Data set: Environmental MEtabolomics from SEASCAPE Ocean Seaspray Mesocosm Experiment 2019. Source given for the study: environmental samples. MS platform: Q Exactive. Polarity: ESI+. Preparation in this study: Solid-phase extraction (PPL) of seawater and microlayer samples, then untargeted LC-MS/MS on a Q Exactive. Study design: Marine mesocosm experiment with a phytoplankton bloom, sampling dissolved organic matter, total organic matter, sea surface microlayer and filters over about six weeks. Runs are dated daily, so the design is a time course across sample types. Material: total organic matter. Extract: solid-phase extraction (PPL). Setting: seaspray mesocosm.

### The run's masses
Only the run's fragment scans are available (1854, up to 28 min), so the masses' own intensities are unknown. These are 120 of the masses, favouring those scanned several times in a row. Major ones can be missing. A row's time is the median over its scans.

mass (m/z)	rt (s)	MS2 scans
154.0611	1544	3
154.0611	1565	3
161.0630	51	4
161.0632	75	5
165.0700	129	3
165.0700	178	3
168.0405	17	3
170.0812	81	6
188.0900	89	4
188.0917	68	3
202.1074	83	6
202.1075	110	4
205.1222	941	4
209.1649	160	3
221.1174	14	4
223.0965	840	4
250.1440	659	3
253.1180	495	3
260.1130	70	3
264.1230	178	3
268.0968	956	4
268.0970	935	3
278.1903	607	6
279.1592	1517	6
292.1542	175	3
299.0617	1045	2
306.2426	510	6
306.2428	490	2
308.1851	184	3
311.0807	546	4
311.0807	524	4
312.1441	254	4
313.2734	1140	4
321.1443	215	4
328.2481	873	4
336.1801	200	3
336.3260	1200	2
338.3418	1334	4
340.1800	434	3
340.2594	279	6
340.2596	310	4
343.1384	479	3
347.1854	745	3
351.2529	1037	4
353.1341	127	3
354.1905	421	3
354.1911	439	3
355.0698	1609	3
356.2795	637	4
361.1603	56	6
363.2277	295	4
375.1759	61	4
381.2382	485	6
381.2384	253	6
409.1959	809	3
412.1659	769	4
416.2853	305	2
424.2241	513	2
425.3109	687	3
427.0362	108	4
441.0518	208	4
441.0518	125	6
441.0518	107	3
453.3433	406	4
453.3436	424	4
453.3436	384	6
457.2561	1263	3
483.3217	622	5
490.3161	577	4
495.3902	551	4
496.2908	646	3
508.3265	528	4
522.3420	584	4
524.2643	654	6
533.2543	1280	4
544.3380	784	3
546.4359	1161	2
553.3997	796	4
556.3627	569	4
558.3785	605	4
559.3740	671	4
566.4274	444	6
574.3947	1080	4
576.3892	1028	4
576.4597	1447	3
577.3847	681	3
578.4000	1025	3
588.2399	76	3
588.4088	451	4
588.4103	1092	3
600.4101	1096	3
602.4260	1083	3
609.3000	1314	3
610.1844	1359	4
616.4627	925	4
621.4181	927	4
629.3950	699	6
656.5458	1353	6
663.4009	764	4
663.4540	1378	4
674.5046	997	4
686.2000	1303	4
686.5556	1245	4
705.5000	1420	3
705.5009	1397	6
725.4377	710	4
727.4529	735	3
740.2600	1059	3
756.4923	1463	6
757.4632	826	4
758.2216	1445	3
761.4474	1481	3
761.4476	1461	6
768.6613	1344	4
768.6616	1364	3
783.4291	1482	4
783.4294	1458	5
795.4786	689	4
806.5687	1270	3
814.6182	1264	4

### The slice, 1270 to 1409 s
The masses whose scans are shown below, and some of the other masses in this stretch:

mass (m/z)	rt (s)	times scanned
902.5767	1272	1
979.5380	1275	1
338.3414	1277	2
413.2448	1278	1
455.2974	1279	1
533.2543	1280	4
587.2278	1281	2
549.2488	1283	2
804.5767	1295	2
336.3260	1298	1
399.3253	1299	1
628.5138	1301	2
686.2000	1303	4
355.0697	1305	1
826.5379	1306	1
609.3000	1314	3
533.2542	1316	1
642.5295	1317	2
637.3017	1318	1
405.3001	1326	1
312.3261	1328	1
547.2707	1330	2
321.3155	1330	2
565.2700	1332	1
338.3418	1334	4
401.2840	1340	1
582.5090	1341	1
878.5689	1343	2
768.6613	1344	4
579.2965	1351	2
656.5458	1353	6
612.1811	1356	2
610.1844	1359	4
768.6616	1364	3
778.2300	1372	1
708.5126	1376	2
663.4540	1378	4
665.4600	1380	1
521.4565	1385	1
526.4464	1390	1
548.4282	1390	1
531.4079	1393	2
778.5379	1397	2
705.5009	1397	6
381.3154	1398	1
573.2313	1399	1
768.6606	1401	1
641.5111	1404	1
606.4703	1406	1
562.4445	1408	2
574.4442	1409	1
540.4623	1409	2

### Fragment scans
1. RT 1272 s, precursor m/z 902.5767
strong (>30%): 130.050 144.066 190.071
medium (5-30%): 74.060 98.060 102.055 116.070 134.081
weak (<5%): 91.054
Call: By mass alone: 144.066 C6H10NO3+, 134.081 C5H12NO3+, 130.050 C5H8NO3+, 116.070 C5H10NO2+, 102.055 C4H8NO2+, 98.060 C5H8NO+, 74.060 C3H8NO+. Formula: undetermined. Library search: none.

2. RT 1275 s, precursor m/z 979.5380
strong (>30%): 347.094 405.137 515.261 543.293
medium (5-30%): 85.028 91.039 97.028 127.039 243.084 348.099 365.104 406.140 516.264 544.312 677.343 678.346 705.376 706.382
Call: By mass alone: 127.039 C6H7O3+, 97.028 C5H5O2+, 91.039 C3H7O3+, 85.028 C4H5O2+. Formula: undetermined. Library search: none.

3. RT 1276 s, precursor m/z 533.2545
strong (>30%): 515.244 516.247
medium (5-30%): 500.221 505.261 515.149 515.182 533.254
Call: Ion formula probably C33H33N4O3+.
Peak formulas, by exact mass: 515.244: C33H31N4O2+ (H2O lost); 533.254: C33H33N4O3+ (precursor)

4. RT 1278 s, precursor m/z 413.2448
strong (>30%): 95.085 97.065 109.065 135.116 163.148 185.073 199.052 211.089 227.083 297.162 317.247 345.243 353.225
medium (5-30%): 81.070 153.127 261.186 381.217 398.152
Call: Ion formula probably C27H34NaO2+. This ion alone may not settle the call.
Peak formulas, by exact mass: 81.070: C6H9+; 95.085: C7H11+; 97.065: C6H9O+; 109.065: C7H9O+; 135.116: C10H15+; 153.127: C10H17O+; 163.148: C12H19+; 261.186: C17H25O2+

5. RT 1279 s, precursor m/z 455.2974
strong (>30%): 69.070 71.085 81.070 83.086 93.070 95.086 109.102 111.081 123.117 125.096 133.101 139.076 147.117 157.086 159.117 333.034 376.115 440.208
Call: Ion formula probably C23H44NaO7+. This ion alone may not settle the call.
Peak formulas, by exact mass: 69.070: C5H9+; 71.085: C5H11+; 81.070: C6H9+; 83.086: C6H11+; 93.070: C7H9+; 95.086: C7H11+; 109.102: C8H13+; 111.081: C7H11O+; 123.117: C9H15+; 125.096: C8H13O+; 133.101: C10H13+; 139.076: C8H11O2+; 147.117: C11H15+; 157.086: C8H13O3+; 159.117: C12H15+

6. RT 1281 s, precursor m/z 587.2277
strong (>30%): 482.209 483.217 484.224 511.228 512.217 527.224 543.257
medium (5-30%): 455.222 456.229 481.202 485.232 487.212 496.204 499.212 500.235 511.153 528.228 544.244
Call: Ion formula probably C35H31N4O5+. A better scan would help confirm this.

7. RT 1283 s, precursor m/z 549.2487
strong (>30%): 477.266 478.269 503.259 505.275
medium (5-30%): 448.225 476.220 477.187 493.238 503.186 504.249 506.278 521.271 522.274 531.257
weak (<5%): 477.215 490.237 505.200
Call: Ion formula probably C33H33N4O4+. A better scan would help confirm this.

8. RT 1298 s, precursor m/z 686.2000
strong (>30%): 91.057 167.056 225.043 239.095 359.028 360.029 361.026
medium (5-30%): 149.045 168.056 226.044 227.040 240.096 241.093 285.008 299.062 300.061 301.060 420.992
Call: By mass alone: 168.056 C10H6N3+, 149.045 C5H9O5+. Formula: undetermined. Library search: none.

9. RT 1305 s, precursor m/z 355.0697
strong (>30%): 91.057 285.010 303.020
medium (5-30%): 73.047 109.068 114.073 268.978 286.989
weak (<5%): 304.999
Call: Reads as siloxane background ion.

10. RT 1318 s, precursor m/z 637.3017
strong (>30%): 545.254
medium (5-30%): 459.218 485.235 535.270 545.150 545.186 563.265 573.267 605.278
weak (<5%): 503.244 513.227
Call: Ion C37H41N4O6+, likely [M+H]+ of C37H40N4O6; structure open. Class: Tetrapyrroles and derivatives. A better scan would help confirm this.
Structure candidates for C37H40N4O6 [M+H]+, most likely first: C=Cc1c(C)c2cc3nc(c(CC(=O)OC)c4nc(cc5[nH]c(cc1[nH]2)c(C)c5CC)C(C)=C4C(=O)OC)C(=CCC(=O)OC)C3C 0.23; C=Cc1c(C)c2cc3nc(c(CCC(=O)OC)c4nc(cc5[nH]c(cc1[nH]2)c(C)c5CC)C(C)=C4C(=O)OC)C(CCC(=O)O)=C3C 0.03; none of these 0.74
Peak formulas, by exact mass: 459.218: C30H27N4O+; 513.227: C32H33O6+; 535.270: C33H35N4O3+; 545.254: C34H33N4O3+ (C3H8O3 lost); 563.265: C34H35N4O4+ (C3H6O2 lost)

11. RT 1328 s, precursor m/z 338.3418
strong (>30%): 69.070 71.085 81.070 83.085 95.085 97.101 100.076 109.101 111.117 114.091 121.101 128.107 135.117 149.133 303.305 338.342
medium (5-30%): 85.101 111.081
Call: Ion C22H44NO+, likely [M+H]+ of C22H43NO; structure open. Class: Fatty Acyls.
Peak formulas, by exact mass: 69.070: C5H9+; 71.085: C5H11+; 81.070: C6H9+; 83.085: C6H11+; 85.101: C6H13+; 95.085: C7H11+; 97.101: C7H13+; 100.076: C5H10NO+; 109.101: C8H13+; 111.081: C7H11O+; 111.117: C8H15+; 114.091: C6H12NO+; 121.101: C9H13+; 128.107: C7H14NO+; 135.117: C10H15+; 149.133: C11H17+; 303.305: C22H39+ (H2O + NH3 lost); 338.342: C22H44NO+ (precursor)

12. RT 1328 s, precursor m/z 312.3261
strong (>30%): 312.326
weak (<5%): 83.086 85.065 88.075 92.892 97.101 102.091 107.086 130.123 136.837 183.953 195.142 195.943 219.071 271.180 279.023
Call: [M+H]+ of C20H41NO; a weak lead is Icosanamide, CCCCCCCCCCCCCCCCCCCC(N)=O or something close to it.
Structure candidates for C20H41NO [M+H]+, most likely first: Icosanamide, CCCCCCCCCCCCCCCCCCCC(N)=O 0.34; none of these 0.66
Peak formulas, by exact mass: 83.086: C6H11+; 85.065: C5H9O+; 88.075: C4H10NO+; 97.101: C7H13+; 102.091: C5H12NO+; 107.086: C8H11+; 130.123: C7H16NO+; 312.326: C20H42NO+ (precursor)

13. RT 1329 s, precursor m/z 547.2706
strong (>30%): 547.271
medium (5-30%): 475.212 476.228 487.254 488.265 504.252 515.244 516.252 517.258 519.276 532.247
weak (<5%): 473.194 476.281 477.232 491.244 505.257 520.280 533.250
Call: Ion formula probably C34H35N4O3+.

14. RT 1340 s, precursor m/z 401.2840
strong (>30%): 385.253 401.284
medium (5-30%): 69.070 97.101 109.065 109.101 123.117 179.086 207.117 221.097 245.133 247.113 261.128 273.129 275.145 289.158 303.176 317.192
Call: By mass alone: 123.117 C9H15+, 109.101 C8H13+, 109.065 C7H9O+, 97.101 C7H13+, 69.070 C5H9+. Formula: undetermined. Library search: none.

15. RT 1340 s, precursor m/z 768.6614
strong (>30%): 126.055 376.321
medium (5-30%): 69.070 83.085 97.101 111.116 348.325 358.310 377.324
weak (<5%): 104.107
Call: Ion formula probably C48H86N3O4+.
Peak formulas, by exact mass: 69.070: C5H9+; 83.085: C6H11+; 97.101: C7H13+; 104.107: C5H14NO+; 111.116: C8H15+; 126.055: C6H8NO2+; 348.325: C23H42NO+; 358.310: C24H40NO+; 376.321: C24H42NO2+

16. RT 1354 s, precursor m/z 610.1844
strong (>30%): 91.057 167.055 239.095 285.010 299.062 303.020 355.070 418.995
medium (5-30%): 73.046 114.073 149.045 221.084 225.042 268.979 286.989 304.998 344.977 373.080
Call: Reads as siloxane background ion.

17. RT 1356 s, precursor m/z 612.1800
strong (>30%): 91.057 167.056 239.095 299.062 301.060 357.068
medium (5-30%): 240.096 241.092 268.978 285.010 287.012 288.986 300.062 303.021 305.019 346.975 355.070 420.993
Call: Reads as siloxane background ion. A better scan would help confirm this.

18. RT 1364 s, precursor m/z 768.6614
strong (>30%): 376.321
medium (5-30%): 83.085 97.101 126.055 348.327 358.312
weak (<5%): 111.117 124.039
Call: Ion formula probably C48H86N3O4+.
Peak formulas, by exact mass: 83.085: C6H11+; 97.101: C7H13+; 111.117: C8H15+; 124.039: C6H6NO2+; 126.055: C6H8NO2+; 348.327: C23H42NO+; 376.321: C24H42NO2+

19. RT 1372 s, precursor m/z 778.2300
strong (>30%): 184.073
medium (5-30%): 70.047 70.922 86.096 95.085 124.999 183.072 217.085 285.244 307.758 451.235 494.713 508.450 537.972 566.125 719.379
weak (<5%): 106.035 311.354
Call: Reads as siloxane background ion. A better scan would help confirm this.

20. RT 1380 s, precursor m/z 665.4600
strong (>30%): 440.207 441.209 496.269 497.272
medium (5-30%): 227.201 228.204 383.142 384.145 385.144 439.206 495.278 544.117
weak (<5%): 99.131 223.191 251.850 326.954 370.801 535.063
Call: Ion formula C42H64O4P+; adduct and structure open. What was isolated is the M+2 isotope of that ion.

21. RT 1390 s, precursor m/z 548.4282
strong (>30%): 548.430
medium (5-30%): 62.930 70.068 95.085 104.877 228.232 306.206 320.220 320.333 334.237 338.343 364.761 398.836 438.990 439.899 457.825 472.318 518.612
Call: Ion formula C31H59NNaO5+; adduct and structure open. This ion alone may not settle the call.

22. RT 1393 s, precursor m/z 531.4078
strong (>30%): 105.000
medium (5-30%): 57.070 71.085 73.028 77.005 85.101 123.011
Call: Likely CCCCCCCCCCCCOC(=O)CCSCCC(=O)OCCCCCCC(O)CCCCC or a close isomer (C30H58O5S, [M+H]+). Class: Carboxylic acids and derivatives.
Peak formulas, by exact mass: 57.070: C4H9+; 71.085: C5H11+; 73.028: C3H5O2+; 77.005: C2H5OS+; 85.101: C6H13+; 105.000: C3H5O2S+; 123.011: C3H7O3S+

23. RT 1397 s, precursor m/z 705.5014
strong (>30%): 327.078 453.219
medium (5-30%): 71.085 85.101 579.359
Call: Ion formula probably C45H70O4P+. Class: Organic phosphoric acids and derivatives.
Structure candidates for C45H69O4P [M+H]+, most likely first: tris(2-nonylphenyl) phosphate, CCCCCCCCCc1ccccc1OP(=O)(Oc1ccccc1CCCCCCCCC)Oc1ccccc1CCCCCCCCC 0.09; tris[2-(7-methyloctyl)phenyl] phosphate, CC(C)CCCCCCc1ccccc1OP(=O)(Oc1ccccc1CCCCCCC(C)C)Oc1ccccc1CCCCCCC(C)C 0.07; tris(4-nonylphenyl) phosphate, CCCCCCCCCc1ccc(OP(=O)(Oc2ccc(CCCCCCCCC)cc2)Oc2ccc(CCCCCCCCC)cc2)cc1 0.07; CCCCCCC(C)(C)c1ccc(OP(=O)(Oc2ccc(C(C)(C)CCCCCC)cc2)Oc2ccc(C(C)(C)CCCCCC)cc2)cc1 (in silico) 0.04; none of these 0.73
Peak formulas, by exact mass: 71.085: C5H11+; 85.101: C6H13+; 327.078: C18H16O4P+; 453.219: C27H34O4P+; 579.359: C36H52O4P+

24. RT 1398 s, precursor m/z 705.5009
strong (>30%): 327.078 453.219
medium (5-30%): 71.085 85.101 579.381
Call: Ion formula probably C45H70O4P+. Class: Organic phosphoric acids and derivatives.
Structure candidates for C45H69O4P [M+H]+, most likely first: tris(2-nonylphenyl) phosphate, CCCCCCCCCc1ccccc1OP(=O)(Oc1ccccc1CCCCCCCCC)Oc1ccccc1CCCCCCCCC 0.09; tris[2-(7-methyloctyl)phenyl] phosphate, CC(C)CCCCCCc1ccccc1OP(=O)(Oc1ccccc1CCCCCCC(C)C)Oc1ccccc1CCCCCCC(C)C 0.07; tris(4-nonylphenyl) phosphate, CCCCCCCCCc1ccc(OP(=O)(Oc2ccc(CCCCCCCCC)cc2)Oc2ccc(CCCCCCCCC)cc2)cc1 0.07; CCCCCCC(C)(C)c1ccc(OP(=O)(Oc2ccc(C(C)(C)CCCCCC)cc2)Oc2ccc(C(C)(C)CCCCCC)cc2)cc1 (in silico) 0.04; none of these 0.73
Peak formulas, by exact mass: 71.085: C5H11+; 85.101: C6H13+; 327.078: C18H16O4P+; 453.219: C27H34O4P+

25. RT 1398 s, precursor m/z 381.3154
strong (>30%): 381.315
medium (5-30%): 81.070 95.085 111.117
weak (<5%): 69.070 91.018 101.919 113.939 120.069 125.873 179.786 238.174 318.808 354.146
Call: Ion formula C27H41O+; adduct and structure open. Class: Steroids and steroid derivatives. A better scan would help confirm this.
Structure candidates for C27H40O [M+H]+, most likely first: CC(C)CC=CC(C)C1CCC2C3C(=O)C=C4C=CCCC4(C)C3CCC12C (in silico) 0.10; CC(C)=CCCC(C)C1CCC2C3C=CC4=CC(=O)CCC4(C)C3CCC12C 0.04; none of these 0.86
Peak formulas, by exact mass: 69.070: C5H9+; 81.070: C6H9+; 95.085: C7H11+; 111.117: C8H15+; 381.315: C27H41O+ (precursor)

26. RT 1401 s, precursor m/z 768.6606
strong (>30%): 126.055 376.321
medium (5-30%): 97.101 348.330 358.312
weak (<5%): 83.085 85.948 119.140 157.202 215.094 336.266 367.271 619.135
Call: Ion formula probably C48H86N3O4+.
Peak formulas, by exact mass: 83.085: C6H11+; 97.101: C7H13+; 126.055: C6H8NO2+; 376.321: C24H42NO2+

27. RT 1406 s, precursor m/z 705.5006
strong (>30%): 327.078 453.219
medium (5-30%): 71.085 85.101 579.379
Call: Ion formula probably C45H70O4P+. Class: Organic phosphoric acids and derivatives.
Structure candidates for C45H69O4P [M+H]+, most likely first: tris(2-nonylphenyl) phosphate, CCCCCCCCCc1ccccc1OP(=O)(Oc1ccccc1CCCCCCCCC)Oc1ccccc1CCCCCCCCC 0.09; tris[2-(7-methyloctyl)phenyl] phosphate, CC(C)CCCCCCc1ccccc1OP(=O)(Oc1ccccc1CCCCCCC(C)C)Oc1ccccc1CCCCCCC(C)C 0.07; tris(4-nonylphenyl) phosphate, CCCCCCCCCc1ccc(OP(=O)(Oc2ccc(CCCCCCCCC)cc2)Oc2ccc(CCCCCCCCC)cc2)cc1 0.07; CCCCCCC(C)(C)c1ccc(OP(=O)(Oc2ccc(C(C)(C)CCCCCC)cc2)Oc2ccc(C(C)(C)CCCCCC)cc2)cc1 (in silico) 0.04; none of these 0.73
Peak formulas, by exact mass: 71.085: C5H11+; 85.101: C6H13+; 327.078: C18H16O4P+; 453.219: C27H34O4P+

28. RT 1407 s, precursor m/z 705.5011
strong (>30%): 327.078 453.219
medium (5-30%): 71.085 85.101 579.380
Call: Ion formula probably C45H70O4P+. Class: Organic phosphoric acids and derivatives.
Structure candidates for C45H69O4P [M+H]+, most likely first: tris(2-nonylphenyl) phosphate, CCCCCCCCCc1ccccc1OP(=O)(Oc1ccccc1CCCCCCCCC)Oc1ccccc1CCCCCCCCC 0.09; tris[2-(7-methyloctyl)phenyl] phosphate, CC(C)CCCCCCc1ccccc1OP(=O)(Oc1ccccc1CCCCCCC(C)C)Oc1ccccc1CCCCCCC(C)C 0.07; tris(4-nonylphenyl) phosphate, CCCCCCCCCc1ccc(OP(=O)(Oc2ccc(CCCCCCCCC)cc2)Oc2ccc(CCCCCCCCC)cc2)cc1 0.07; CCCCCCC(C)(C)c1ccc(OP(=O)(Oc2ccc(C(C)(C)CCCCCC)cc2)Oc2ccc(C(C)(C)CCCCCC)cc2)cc1 (in silico) 0.04; none of these 0.73
Peak formulas, by exact mass: 71.085: C5H11+; 85.101: C6H13+; 327.078: C18H16O4P+; 453.219: C27H34O4P+

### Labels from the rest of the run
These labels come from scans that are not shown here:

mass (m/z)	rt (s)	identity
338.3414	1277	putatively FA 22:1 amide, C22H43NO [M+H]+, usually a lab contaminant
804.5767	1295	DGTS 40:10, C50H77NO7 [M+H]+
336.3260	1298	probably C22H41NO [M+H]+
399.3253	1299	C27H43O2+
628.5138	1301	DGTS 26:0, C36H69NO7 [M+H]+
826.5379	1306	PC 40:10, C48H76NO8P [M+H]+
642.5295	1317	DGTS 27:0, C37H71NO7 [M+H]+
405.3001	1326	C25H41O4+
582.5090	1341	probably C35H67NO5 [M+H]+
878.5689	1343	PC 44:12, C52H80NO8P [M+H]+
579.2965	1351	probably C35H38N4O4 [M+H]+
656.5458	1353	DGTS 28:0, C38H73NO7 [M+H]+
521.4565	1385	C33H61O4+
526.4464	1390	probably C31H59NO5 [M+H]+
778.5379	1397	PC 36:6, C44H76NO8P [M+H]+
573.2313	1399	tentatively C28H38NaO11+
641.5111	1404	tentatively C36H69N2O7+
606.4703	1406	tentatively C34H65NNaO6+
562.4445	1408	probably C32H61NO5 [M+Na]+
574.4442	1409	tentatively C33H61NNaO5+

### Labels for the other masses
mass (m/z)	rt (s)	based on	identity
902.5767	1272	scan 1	unlabelled
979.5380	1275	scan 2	unlabelled
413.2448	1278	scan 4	tentatively C27H34NaO2+
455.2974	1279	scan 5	tentatively C23H44NaO7+
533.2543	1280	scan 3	tentatively C33H33N4O3+
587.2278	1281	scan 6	tentatively C35H31N4O5+
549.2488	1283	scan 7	tentatively C33H33N4O4+
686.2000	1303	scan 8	unlabelled
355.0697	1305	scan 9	probably a siloxane background ion
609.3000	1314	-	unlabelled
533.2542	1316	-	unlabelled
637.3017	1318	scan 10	probably C37H40N4O6 [M+H]+
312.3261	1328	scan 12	tentatively Icosanamide or an isomer, C20H41NO [M+H]+
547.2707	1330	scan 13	tentatively C34H35N4O3+
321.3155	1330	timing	probably [M+H-NH3]+ of the molecule that gives 338.3418 (C22H43NO)
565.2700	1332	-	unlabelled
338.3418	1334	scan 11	probably C22H43NO [M+H]+
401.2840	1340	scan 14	unlabelled
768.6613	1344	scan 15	tentatively C48H86N3O4+
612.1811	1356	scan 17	probably a siloxane background ion
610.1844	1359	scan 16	probably a siloxane background ion
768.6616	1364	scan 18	tentatively C48H86N3O4+
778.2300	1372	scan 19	probably a siloxane background ion
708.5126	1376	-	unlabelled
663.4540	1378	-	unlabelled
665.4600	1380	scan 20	perhaps an isotope peak of C42H64O4P+
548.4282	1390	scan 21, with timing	probably [M+Na]+ of the molecule that gives 526.4464 (C31H59NO5)
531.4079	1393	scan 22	likely CCCCCCCCCCCCOC(=O)CCSCCC(=O)OCCCCCCC(O)CCCCC or an isomer, C30H58O5S [M+H]+, usually a lab contaminant
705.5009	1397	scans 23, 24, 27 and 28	tentatively C45H70O4P+
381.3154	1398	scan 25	probably C27H41O+
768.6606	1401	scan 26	tentatively C48H86N3O4+
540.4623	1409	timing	probably [M+H]+ of the molecule that gives 562.4445 (C32H61NO5)

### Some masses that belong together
- At 1334 s, 2 masses probably come from one molecule, C22H43NO: 338.3418 [M+H]+ and 321.3155 [M+H-NH3]+.
- At 1390 s, 2 masses probably come from one molecule, C31H59NO5: 526.4464 [M+H]+ and 548.4282 [M+Na]+.
- At 1408 s, 2 masses probably come from one molecule, C32H61NO5: 562.4445 [M+Na]+ and 540.4623 [M+H]+.